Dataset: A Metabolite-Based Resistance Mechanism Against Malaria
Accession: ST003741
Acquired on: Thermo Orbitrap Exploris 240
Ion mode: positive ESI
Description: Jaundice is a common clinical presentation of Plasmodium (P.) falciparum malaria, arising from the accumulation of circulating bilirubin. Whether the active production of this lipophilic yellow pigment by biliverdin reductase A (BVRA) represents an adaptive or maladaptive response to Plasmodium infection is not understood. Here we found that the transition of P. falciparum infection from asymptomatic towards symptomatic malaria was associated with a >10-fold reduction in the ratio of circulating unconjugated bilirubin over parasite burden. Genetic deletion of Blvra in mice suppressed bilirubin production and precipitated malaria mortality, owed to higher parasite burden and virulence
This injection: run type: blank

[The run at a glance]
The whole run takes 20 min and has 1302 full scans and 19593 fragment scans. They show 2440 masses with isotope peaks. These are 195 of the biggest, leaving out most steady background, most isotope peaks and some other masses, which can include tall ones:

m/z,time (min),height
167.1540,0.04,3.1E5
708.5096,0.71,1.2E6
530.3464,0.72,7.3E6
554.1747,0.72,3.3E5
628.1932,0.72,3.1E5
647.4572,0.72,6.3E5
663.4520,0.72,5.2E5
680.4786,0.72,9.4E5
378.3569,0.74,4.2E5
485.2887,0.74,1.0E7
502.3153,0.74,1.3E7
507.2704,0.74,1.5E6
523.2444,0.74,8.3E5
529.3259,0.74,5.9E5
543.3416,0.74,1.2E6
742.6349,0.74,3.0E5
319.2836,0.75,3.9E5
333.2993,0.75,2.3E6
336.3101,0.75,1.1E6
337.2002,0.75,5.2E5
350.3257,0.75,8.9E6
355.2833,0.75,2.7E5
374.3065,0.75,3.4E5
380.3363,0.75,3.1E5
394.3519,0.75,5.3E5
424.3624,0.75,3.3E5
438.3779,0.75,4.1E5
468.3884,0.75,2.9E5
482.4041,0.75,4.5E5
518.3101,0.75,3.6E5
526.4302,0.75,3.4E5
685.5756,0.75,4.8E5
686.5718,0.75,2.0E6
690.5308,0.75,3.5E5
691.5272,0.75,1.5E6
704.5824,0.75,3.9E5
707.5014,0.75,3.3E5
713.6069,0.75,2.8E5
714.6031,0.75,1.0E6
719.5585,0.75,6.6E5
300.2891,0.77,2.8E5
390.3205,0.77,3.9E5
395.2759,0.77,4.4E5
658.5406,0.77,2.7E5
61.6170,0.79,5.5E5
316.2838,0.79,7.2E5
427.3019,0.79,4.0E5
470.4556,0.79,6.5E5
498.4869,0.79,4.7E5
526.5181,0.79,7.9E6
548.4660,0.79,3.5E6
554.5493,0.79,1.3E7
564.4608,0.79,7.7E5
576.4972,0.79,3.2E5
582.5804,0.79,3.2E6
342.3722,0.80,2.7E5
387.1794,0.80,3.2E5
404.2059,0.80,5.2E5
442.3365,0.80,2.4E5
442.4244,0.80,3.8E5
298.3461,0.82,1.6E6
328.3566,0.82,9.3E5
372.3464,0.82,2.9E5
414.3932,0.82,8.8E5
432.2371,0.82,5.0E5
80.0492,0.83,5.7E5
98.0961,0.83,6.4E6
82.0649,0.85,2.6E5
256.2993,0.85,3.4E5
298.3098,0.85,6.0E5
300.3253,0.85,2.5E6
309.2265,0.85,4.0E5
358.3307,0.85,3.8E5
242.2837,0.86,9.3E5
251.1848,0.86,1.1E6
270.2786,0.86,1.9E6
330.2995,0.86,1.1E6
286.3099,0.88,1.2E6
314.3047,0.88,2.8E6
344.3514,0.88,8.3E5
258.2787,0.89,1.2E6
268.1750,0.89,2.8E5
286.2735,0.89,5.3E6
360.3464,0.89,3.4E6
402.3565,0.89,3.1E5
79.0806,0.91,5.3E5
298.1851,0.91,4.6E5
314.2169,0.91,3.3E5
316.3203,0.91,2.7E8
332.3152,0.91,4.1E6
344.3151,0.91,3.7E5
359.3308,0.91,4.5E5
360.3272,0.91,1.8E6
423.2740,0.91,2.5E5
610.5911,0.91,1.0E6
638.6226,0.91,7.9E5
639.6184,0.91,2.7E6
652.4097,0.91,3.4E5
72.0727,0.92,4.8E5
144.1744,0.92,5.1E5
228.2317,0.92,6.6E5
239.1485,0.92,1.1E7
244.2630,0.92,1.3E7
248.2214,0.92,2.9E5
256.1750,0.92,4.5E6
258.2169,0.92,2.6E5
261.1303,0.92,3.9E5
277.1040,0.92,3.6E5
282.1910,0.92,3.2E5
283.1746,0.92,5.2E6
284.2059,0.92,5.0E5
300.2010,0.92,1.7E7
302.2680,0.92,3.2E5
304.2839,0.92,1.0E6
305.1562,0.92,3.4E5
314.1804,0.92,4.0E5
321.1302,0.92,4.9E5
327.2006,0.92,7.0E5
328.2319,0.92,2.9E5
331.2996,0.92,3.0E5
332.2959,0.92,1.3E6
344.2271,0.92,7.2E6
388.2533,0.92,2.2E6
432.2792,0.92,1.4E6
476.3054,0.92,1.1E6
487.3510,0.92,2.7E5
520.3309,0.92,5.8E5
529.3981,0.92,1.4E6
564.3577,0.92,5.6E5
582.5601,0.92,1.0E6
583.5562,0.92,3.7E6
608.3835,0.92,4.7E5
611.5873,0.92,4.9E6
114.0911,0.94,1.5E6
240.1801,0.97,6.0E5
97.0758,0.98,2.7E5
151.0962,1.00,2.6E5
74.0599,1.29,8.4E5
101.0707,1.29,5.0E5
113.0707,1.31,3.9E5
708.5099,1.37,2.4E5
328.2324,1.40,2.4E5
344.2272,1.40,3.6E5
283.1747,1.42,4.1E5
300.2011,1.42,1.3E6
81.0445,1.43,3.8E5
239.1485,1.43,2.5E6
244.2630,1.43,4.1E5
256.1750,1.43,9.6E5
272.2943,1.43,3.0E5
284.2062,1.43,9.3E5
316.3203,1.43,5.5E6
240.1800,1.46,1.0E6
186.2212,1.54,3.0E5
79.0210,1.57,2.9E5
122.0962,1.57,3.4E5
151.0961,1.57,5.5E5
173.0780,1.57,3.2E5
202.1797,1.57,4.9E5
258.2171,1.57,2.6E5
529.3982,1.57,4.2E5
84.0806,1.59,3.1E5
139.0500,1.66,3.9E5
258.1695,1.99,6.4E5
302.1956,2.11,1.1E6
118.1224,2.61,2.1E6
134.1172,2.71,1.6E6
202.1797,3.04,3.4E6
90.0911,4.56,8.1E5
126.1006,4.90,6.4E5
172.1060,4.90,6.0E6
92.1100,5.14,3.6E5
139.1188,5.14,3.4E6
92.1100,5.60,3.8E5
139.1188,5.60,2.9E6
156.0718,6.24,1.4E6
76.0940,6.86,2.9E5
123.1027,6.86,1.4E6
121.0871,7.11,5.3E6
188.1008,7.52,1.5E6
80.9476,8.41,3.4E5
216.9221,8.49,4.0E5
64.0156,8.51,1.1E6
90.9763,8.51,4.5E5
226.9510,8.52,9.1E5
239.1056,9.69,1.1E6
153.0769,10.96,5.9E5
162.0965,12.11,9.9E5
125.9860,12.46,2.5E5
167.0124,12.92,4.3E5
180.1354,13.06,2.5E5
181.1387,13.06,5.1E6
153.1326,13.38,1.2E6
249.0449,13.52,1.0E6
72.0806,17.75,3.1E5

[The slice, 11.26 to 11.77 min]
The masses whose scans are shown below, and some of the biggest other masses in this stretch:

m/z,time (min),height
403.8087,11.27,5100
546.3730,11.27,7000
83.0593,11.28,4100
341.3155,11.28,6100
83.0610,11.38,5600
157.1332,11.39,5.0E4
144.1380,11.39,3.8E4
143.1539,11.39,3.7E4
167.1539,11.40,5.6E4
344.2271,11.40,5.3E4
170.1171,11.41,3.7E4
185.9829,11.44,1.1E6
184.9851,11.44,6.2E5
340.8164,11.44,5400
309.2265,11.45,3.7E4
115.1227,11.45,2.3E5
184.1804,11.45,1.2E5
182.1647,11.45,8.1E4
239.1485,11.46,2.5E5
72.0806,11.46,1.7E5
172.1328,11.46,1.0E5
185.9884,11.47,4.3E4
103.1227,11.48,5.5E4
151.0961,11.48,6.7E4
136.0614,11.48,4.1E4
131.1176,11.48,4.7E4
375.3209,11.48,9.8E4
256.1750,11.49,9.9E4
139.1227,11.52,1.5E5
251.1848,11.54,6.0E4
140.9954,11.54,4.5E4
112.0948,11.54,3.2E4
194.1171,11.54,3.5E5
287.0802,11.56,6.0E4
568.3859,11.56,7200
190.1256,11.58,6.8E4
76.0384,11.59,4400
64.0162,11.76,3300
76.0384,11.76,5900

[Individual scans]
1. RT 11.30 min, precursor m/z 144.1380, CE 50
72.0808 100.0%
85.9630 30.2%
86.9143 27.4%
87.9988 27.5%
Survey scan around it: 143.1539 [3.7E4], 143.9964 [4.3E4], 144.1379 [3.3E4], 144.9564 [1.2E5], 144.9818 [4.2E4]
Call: C8H18NO+; most likely C8H17NO as [M+H]+. No structure assigned. The spectrum may be mixed.
Annotated peaks:
  72.0808 = C4H10N+

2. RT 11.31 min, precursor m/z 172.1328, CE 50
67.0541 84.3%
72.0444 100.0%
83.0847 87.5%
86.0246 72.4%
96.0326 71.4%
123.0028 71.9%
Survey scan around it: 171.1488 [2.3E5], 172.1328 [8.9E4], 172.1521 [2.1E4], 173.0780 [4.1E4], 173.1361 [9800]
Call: Tentative composition C9H18NO2+.
Annotated peaks:
  67.0541 = C5H7+
  72.0444 = C3H6NO+
  83.0847 = C6H11+
  86.0246 = C3H4NO2+

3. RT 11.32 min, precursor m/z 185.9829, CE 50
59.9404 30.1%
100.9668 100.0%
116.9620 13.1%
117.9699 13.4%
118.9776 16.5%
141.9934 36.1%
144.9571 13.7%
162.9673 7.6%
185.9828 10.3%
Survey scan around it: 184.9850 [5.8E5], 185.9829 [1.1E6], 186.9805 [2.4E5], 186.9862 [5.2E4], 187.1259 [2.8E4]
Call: Likely inorganic or metal-containing ion.

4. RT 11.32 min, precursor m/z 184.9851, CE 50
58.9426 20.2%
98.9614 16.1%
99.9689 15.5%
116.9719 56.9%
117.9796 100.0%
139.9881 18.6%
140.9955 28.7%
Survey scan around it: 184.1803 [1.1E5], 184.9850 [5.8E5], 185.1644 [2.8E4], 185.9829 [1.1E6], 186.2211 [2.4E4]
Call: Likely inorganic or metal-containing ion.

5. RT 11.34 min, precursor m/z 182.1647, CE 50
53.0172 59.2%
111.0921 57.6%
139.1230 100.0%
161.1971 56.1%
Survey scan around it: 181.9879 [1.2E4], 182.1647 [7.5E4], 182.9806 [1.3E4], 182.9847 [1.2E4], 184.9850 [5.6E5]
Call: C10H20N3+; most likely C10H19N3 as [M+H]+. No structure assigned. This scan alone may not settle the call.
Annotated peaks:
  111.0921 = C6H11N2+
  139.1230 = C8H15N2+

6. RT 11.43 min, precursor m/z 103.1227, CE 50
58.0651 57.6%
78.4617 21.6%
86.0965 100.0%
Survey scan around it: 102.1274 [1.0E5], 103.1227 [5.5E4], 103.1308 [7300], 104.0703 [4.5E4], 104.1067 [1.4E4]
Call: C5H15N2+; most likely C5H14N2 as [M+H]+. No structure assigned. Likely class: Organonitrogen compounds.
Chance of each structure for C5H14N2 [M+H]+:
  Dimethylaminopropylamine, CN(C)CCCN (0.33)
  N'-ethylpropane-1,3-diamine, CCNCCCN (0.04)
  something else (0.63)
Annotated peaks:
  58.0651 = C3H8N+
  86.0965 = C5H12N+

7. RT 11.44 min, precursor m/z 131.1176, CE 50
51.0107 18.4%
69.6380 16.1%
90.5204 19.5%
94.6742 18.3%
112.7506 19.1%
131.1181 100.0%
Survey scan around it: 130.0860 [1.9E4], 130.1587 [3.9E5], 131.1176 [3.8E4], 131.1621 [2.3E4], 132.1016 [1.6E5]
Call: Tentative composition C6H15N2O+. This scan alone may not settle the call.

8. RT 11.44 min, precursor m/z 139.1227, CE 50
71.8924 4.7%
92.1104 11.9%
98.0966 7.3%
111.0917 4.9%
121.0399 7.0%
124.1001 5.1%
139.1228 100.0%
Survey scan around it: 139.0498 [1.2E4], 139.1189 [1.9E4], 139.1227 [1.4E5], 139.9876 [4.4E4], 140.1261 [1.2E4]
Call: The ion is C8H15N2+.

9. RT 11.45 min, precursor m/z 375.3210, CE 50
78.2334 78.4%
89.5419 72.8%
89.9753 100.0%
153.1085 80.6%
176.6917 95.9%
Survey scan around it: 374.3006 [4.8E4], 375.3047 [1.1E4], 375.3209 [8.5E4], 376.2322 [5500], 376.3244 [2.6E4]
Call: Tentative composition C20H43N2O4+. This scan alone may not settle the call. Much of the strong signal is not assigned to this ion.

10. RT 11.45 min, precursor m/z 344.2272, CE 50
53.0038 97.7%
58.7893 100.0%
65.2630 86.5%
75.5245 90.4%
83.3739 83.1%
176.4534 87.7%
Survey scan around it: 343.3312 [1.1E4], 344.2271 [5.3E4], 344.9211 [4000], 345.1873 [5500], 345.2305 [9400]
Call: Tentative composition C14H34NO8+. This scan alone may not settle the call. Much of the strong signal is not assigned to this ion.

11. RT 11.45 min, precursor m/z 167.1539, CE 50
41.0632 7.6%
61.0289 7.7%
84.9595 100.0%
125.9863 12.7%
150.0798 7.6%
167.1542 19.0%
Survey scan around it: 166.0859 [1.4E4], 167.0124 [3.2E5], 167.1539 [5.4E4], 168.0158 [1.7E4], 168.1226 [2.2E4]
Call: Likely inorganic or metal-containing ion. This scan alone may not settle the call. The spectrum may be mixed.

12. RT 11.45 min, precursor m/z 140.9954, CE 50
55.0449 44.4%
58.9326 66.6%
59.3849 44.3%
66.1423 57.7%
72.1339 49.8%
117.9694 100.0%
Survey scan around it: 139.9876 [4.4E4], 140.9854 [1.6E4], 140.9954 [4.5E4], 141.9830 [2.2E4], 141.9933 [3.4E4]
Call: Likely inorganic or metal-containing ion. The spectrum may be mixed.

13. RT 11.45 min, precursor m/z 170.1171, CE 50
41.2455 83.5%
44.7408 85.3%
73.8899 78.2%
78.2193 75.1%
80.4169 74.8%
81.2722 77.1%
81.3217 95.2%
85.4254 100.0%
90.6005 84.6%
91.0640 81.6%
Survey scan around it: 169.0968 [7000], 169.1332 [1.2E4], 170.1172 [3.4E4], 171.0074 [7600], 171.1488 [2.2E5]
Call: Tentative composition C9H16NO2+. This scan alone may not settle the call. Much of the strong signal is not assigned to this ion.

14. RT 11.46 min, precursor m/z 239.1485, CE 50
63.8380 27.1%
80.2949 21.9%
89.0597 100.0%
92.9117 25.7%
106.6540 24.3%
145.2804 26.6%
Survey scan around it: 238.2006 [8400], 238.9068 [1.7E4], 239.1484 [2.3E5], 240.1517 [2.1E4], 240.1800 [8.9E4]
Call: The ion is C10H23O6+. This scan alone may not settle the call. Much of the strong signal is not assigned to this ion.

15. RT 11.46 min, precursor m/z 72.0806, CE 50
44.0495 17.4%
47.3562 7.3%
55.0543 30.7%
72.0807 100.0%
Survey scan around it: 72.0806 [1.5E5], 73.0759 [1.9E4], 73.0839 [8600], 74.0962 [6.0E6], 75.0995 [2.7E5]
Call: C4H10N+; most likely C4H9N as [M+H]+. No structure assigned.
Chance of each structure for C4H9N [M+H]+:
  Pyrrolidine, C1CCNC1 (0.18)
  butan-1-imine, CCCC=N (0.03)
  something else (0.79)
Annotated peaks:
  44.0495 = C2H6N+
  55.0543 = C4H7+
  72.0807 = C4H10N+ (precursor)

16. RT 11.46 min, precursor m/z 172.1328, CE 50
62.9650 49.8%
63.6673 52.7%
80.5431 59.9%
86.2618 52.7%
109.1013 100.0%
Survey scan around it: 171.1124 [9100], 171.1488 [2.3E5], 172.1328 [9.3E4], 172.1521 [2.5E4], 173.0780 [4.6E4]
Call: The ion is C9H18NO2+. This scan alone may not settle the call. Much of the strong signal is not assigned to this ion.

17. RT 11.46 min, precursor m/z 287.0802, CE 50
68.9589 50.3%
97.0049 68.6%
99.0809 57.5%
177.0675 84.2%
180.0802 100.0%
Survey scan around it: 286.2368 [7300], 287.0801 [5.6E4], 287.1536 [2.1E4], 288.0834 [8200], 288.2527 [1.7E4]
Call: Tentative composition C9H21O6P2+. This scan alone may not settle the call.
Annotated peaks:
  97.0049 = CH6O3P+
  99.0809 = C6H11O+
  177.0675 = C7H14O3P+

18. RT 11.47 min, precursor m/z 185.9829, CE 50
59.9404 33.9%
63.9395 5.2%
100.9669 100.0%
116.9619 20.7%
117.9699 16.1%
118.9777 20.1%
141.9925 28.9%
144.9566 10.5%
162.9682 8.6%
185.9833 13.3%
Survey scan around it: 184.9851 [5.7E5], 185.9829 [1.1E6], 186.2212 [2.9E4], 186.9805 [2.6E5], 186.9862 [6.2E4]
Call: Likely inorganic or metal-containing ion.

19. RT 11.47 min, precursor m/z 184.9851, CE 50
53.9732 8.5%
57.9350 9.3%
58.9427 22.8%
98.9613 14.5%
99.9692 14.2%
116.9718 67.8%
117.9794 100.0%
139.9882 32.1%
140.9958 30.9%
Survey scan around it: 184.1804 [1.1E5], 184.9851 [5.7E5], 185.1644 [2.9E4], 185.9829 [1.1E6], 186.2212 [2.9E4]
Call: Likely inorganic or metal-containing ion.

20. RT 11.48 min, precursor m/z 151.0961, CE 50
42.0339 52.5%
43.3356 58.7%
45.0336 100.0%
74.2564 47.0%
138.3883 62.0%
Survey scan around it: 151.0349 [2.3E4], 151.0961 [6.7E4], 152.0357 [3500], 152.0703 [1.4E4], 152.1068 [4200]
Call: Tentatively Triethylene glycol, OCCOCCOCCO or a related isomer (C6H14O4, [M+H]+). Much of the strong signal is not assigned to this ion.

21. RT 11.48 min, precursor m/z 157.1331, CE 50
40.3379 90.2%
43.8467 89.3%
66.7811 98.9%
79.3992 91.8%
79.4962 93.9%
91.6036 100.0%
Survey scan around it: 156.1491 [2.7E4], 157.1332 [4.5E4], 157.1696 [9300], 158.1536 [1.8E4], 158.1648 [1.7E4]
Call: The ion is C8H17N2O+. This scan alone may not settle the call. Much of the strong signal is not assigned to this ion.

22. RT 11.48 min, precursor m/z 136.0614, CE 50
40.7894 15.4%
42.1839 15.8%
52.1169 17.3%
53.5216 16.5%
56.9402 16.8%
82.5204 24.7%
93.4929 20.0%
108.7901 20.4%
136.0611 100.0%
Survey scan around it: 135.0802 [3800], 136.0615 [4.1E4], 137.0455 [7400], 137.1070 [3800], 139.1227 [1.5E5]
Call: The ion is C5H6N5+. This scan alone may not settle the call. Much of the strong signal is not assigned to this ion.

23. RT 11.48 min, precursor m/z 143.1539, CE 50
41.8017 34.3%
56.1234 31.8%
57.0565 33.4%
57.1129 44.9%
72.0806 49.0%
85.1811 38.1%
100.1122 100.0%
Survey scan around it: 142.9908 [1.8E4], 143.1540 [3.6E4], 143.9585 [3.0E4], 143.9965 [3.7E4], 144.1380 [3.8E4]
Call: C8H19N2+; most likely C8H18N2 as [M+H]+. No structure assigned. The spectrum may be mixed.
Annotated peaks:
  72.0806 = C4H10N+
  100.1122 = C6H14N+

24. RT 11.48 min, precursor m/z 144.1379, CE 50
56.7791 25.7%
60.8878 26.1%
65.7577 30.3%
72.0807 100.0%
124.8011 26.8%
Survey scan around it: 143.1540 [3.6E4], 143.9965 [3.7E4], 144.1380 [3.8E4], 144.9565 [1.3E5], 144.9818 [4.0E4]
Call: The ion is C8H18NO+. This scan alone may not settle the call. Much of the strong signal is not assigned to this ion. The spectrum may be mixed.

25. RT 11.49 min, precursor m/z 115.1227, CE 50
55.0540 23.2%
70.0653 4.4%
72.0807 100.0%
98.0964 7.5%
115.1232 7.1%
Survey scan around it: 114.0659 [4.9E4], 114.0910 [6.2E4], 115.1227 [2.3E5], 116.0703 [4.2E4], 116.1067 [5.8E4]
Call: C6H15N2+; most likely C6H14N2 as [M+H]+. No structure assigned.
Chance of each structure for C6H14N2 [M+H]+:
  2,4,5-trimethylimidazolidine, CC1NC(C)C(C)N1 (0.05)
  2-methyl-1,3-diazepane, CC1NCCCCN1 (0.04)
  N'-ethenylbutane-1,4-diamine, C=CNCCCCN (0.04)
  2-(aziridin-1-yl)-2-methylpropan-1-amine, CC(C)(CN)N1CC1 (0.03)
  something else (0.84)
Annotated peaks:
  55.0540 = C4H7+
  70.0653 = C4H8N+
  72.0807 = C4H10N+
  98.0964 = C6H12N+
  115.1232 = C6H15N2+ (precursor)

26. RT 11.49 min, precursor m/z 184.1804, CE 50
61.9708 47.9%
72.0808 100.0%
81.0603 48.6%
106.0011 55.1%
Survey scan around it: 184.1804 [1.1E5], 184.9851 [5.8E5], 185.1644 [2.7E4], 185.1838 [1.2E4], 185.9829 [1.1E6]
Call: The ion is C10H22N3+. This scan alone may not settle the call. Much of the strong signal is not assigned to this ion.

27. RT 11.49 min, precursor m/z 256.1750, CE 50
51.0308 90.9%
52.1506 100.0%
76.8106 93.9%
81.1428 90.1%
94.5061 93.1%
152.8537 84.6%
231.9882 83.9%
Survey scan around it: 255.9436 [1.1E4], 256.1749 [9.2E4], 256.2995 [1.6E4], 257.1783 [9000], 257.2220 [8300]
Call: The ion is C10H26NO6+. This ion alone may not settle the call. Much of the strong signal is not assigned to this ion.

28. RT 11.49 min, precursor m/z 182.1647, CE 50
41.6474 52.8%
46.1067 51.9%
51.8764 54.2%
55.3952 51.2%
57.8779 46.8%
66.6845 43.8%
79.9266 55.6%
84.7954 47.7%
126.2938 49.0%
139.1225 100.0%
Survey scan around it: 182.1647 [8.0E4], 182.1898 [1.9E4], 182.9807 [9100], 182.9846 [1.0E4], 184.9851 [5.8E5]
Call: Tentative composition C10H20N3+. Much of the strong signal is not assigned to this ion.

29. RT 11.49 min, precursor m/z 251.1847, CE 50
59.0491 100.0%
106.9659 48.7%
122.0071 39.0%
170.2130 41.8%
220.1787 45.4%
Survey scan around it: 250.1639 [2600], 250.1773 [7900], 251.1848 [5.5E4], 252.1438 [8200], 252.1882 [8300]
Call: The ion is C12H27O5+. This scan alone may not settle the call. Much of the strong signal is not assigned to this ion.

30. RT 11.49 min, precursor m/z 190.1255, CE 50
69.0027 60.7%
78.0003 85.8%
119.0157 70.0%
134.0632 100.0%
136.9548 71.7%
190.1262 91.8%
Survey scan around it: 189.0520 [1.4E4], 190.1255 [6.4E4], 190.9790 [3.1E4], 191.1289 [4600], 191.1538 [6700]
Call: C9H20NOS+; most likely C9H19NOS as [M+H]+. No structure assigned.

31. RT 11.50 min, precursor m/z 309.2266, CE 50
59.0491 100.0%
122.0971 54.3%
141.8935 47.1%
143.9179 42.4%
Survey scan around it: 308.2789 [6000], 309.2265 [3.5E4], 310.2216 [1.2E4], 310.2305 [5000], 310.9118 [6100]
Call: Tentative composition C15H33O6+. Much of the strong signal is not assigned to this ion.

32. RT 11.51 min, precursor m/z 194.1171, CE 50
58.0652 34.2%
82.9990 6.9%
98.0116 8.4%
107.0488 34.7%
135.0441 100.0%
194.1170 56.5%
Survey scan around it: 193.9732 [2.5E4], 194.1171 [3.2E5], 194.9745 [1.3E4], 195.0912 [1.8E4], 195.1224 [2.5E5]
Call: Precursor loses C3H9N to 135.0441.

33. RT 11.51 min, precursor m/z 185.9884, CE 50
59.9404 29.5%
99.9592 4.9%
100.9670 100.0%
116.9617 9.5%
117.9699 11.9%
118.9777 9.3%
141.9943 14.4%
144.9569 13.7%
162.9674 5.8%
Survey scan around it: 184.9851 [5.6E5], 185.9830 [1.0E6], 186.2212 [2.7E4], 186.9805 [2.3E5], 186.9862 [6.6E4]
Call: Likely inorganic or metal-containing ion. The spectrum may be mixed.

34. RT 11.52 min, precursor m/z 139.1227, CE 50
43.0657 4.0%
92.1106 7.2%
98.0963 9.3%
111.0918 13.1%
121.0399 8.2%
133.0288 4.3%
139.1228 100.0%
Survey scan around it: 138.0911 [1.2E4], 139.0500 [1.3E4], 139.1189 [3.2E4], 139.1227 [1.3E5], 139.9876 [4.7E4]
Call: The ion is C8H15N2+.

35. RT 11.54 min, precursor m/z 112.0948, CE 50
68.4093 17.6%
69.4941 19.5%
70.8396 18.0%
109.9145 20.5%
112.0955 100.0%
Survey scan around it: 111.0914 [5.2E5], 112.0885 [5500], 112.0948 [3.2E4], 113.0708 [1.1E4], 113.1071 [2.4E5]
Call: Tentative composition C6H11N2+. The selected precursor is its M+1 isotope peak.

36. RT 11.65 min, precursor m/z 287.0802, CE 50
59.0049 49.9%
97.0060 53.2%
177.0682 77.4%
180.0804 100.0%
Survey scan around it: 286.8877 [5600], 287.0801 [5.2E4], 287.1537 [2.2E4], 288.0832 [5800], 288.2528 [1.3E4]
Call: Tentative composition C9H21O6P2+. This scan alone may not settle the call.

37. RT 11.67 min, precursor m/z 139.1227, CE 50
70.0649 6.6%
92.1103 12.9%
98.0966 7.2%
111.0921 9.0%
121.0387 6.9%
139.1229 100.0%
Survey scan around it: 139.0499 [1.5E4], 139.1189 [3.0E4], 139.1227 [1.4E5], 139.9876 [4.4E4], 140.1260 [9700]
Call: The ion is C8H15N2+.
Annotated peaks:
  70.0649 = C4H8N+
  98.0966 = C6H12N+
  111.0921 = C6H11N2+
  139.1229 = C8H15N2+ (precursor)

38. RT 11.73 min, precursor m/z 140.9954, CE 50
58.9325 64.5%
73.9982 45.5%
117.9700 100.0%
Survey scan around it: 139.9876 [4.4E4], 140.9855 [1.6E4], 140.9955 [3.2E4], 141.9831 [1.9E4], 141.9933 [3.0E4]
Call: Likely inorganic or metal-containing ion. This scan alone may not settle the call. The spectrum may be mixed.

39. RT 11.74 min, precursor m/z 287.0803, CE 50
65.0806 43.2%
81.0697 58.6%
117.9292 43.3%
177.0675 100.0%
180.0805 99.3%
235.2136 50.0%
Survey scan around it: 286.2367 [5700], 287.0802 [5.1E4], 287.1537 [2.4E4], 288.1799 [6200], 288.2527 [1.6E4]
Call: [M+H]+ of C9H20O6P2; best candidate, uncertain: CCC1(COP(C)(=O)OC)COP(C)(=O)OC1. Much of the strong signal is not assigned to this ion.

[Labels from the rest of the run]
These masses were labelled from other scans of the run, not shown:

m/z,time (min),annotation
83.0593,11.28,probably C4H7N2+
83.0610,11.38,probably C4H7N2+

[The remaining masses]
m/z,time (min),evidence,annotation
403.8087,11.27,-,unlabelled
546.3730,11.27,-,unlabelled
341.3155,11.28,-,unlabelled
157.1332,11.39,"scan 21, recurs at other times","probably C8H17N2O+ (the spectrum may be mixed) (perhaps background, or a peak's tail)"
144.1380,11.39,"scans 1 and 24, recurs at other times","probably C8H17NO [M+H]+ (the spectrum may be mixed) (perhaps background, or a peak's tail)"
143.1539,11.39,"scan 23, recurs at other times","probably C8H18N2 [M+H]+ (the spectrum may be mixed) (perhaps background, or a peak's tail)"
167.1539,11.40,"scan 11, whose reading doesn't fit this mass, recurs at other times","unlabelled (perhaps background, or a peak's tail)"
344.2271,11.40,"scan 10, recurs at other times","tentatively C14H34NO8+ (the spectrum may be mixed) (perhaps background, or a peak's tail)"
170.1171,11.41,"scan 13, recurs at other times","tentatively C9H16NO2+ (the spectrum may be mixed) (perhaps background, or a peak's tail)"
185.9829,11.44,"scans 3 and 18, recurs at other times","probably an inorganic or metal-containing ion (perhaps background, or a peak's tail)"
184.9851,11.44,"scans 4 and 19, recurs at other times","probably an inorganic or metal-containing ion (perhaps background, or a peak's tail)"
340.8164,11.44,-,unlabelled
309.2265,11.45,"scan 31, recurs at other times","tentatively C15H33O6+ (the spectrum may be mixed) (perhaps background, or a peak's tail)"
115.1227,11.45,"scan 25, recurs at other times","probably C6H14N2 [M+H]+ (perhaps background, or a peak's tail)"
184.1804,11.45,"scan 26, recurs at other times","probably C10H22N3+ (the spectrum may be mixed) (perhaps background, or a peak's tail)"
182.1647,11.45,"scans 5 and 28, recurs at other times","probably C10H19N3 [M+H]+ (perhaps background, or a peak's tail)"
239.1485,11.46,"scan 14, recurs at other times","probably C10H23O6+ (the spectrum may be mixed) (perhaps background, or a peak's tail)"
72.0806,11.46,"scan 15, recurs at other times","probably C4H9N [M+H]+ (perhaps background, or a peak's tail)"
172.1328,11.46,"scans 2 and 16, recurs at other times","tentatively C9H18NO2+ (perhaps background, or a peak's tail)"
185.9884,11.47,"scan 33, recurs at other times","probably an inorganic or metal-containing ion (perhaps background, or a peak's tail)"
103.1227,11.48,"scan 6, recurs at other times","probably C5H14N2 [M+H]+ (perhaps background, or a peak's tail)"
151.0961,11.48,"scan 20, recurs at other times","tentatively Triethylene glycol or an isomer, C6H14O4 [M+H]+ (the spectrum may be mixed), usually a lab contaminant (perhaps background, or a peak's tail)"
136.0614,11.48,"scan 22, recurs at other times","probably C5H6N5+ (the spectrum may be mixed) (perhaps background, or a peak's tail)"
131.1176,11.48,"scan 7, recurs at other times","tentatively C6H15N2O+ (perhaps background, or a peak's tail)"
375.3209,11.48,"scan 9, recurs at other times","tentatively C20H43N2O4+ (the spectrum may be mixed) (perhaps background, or a peak's tail)"
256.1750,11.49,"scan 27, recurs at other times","probably C10H26NO6+ (the spectrum may be mixed) (perhaps background, or a peak's tail)"
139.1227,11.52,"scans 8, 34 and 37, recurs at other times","probably C8H15N2+ (perhaps background, or a peak's tail)"
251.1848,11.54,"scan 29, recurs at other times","probably C12H27O5+ (the spectrum may be mixed) (perhaps background, or a peak's tail)"
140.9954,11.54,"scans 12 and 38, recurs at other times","probably an inorganic or metal-containing ion (perhaps background, or a peak's tail)"
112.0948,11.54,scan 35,perhaps an isotope peak of C6H11N2+
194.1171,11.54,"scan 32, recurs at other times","unlabelled (perhaps background, or a peak's tail)"
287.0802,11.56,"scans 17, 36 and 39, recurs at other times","tentatively CCC1(COP(C)(=O)OC)COP(C)(=O)OC1, C9H20O6P2 [M+H]+ (the spectrum may be mixed), usually a lab contaminant (perhaps background, or a peak's tail)"
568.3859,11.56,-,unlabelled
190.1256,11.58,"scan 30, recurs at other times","probably C9H19NOS [M+H]+ (perhaps background, or a peak's tail)"
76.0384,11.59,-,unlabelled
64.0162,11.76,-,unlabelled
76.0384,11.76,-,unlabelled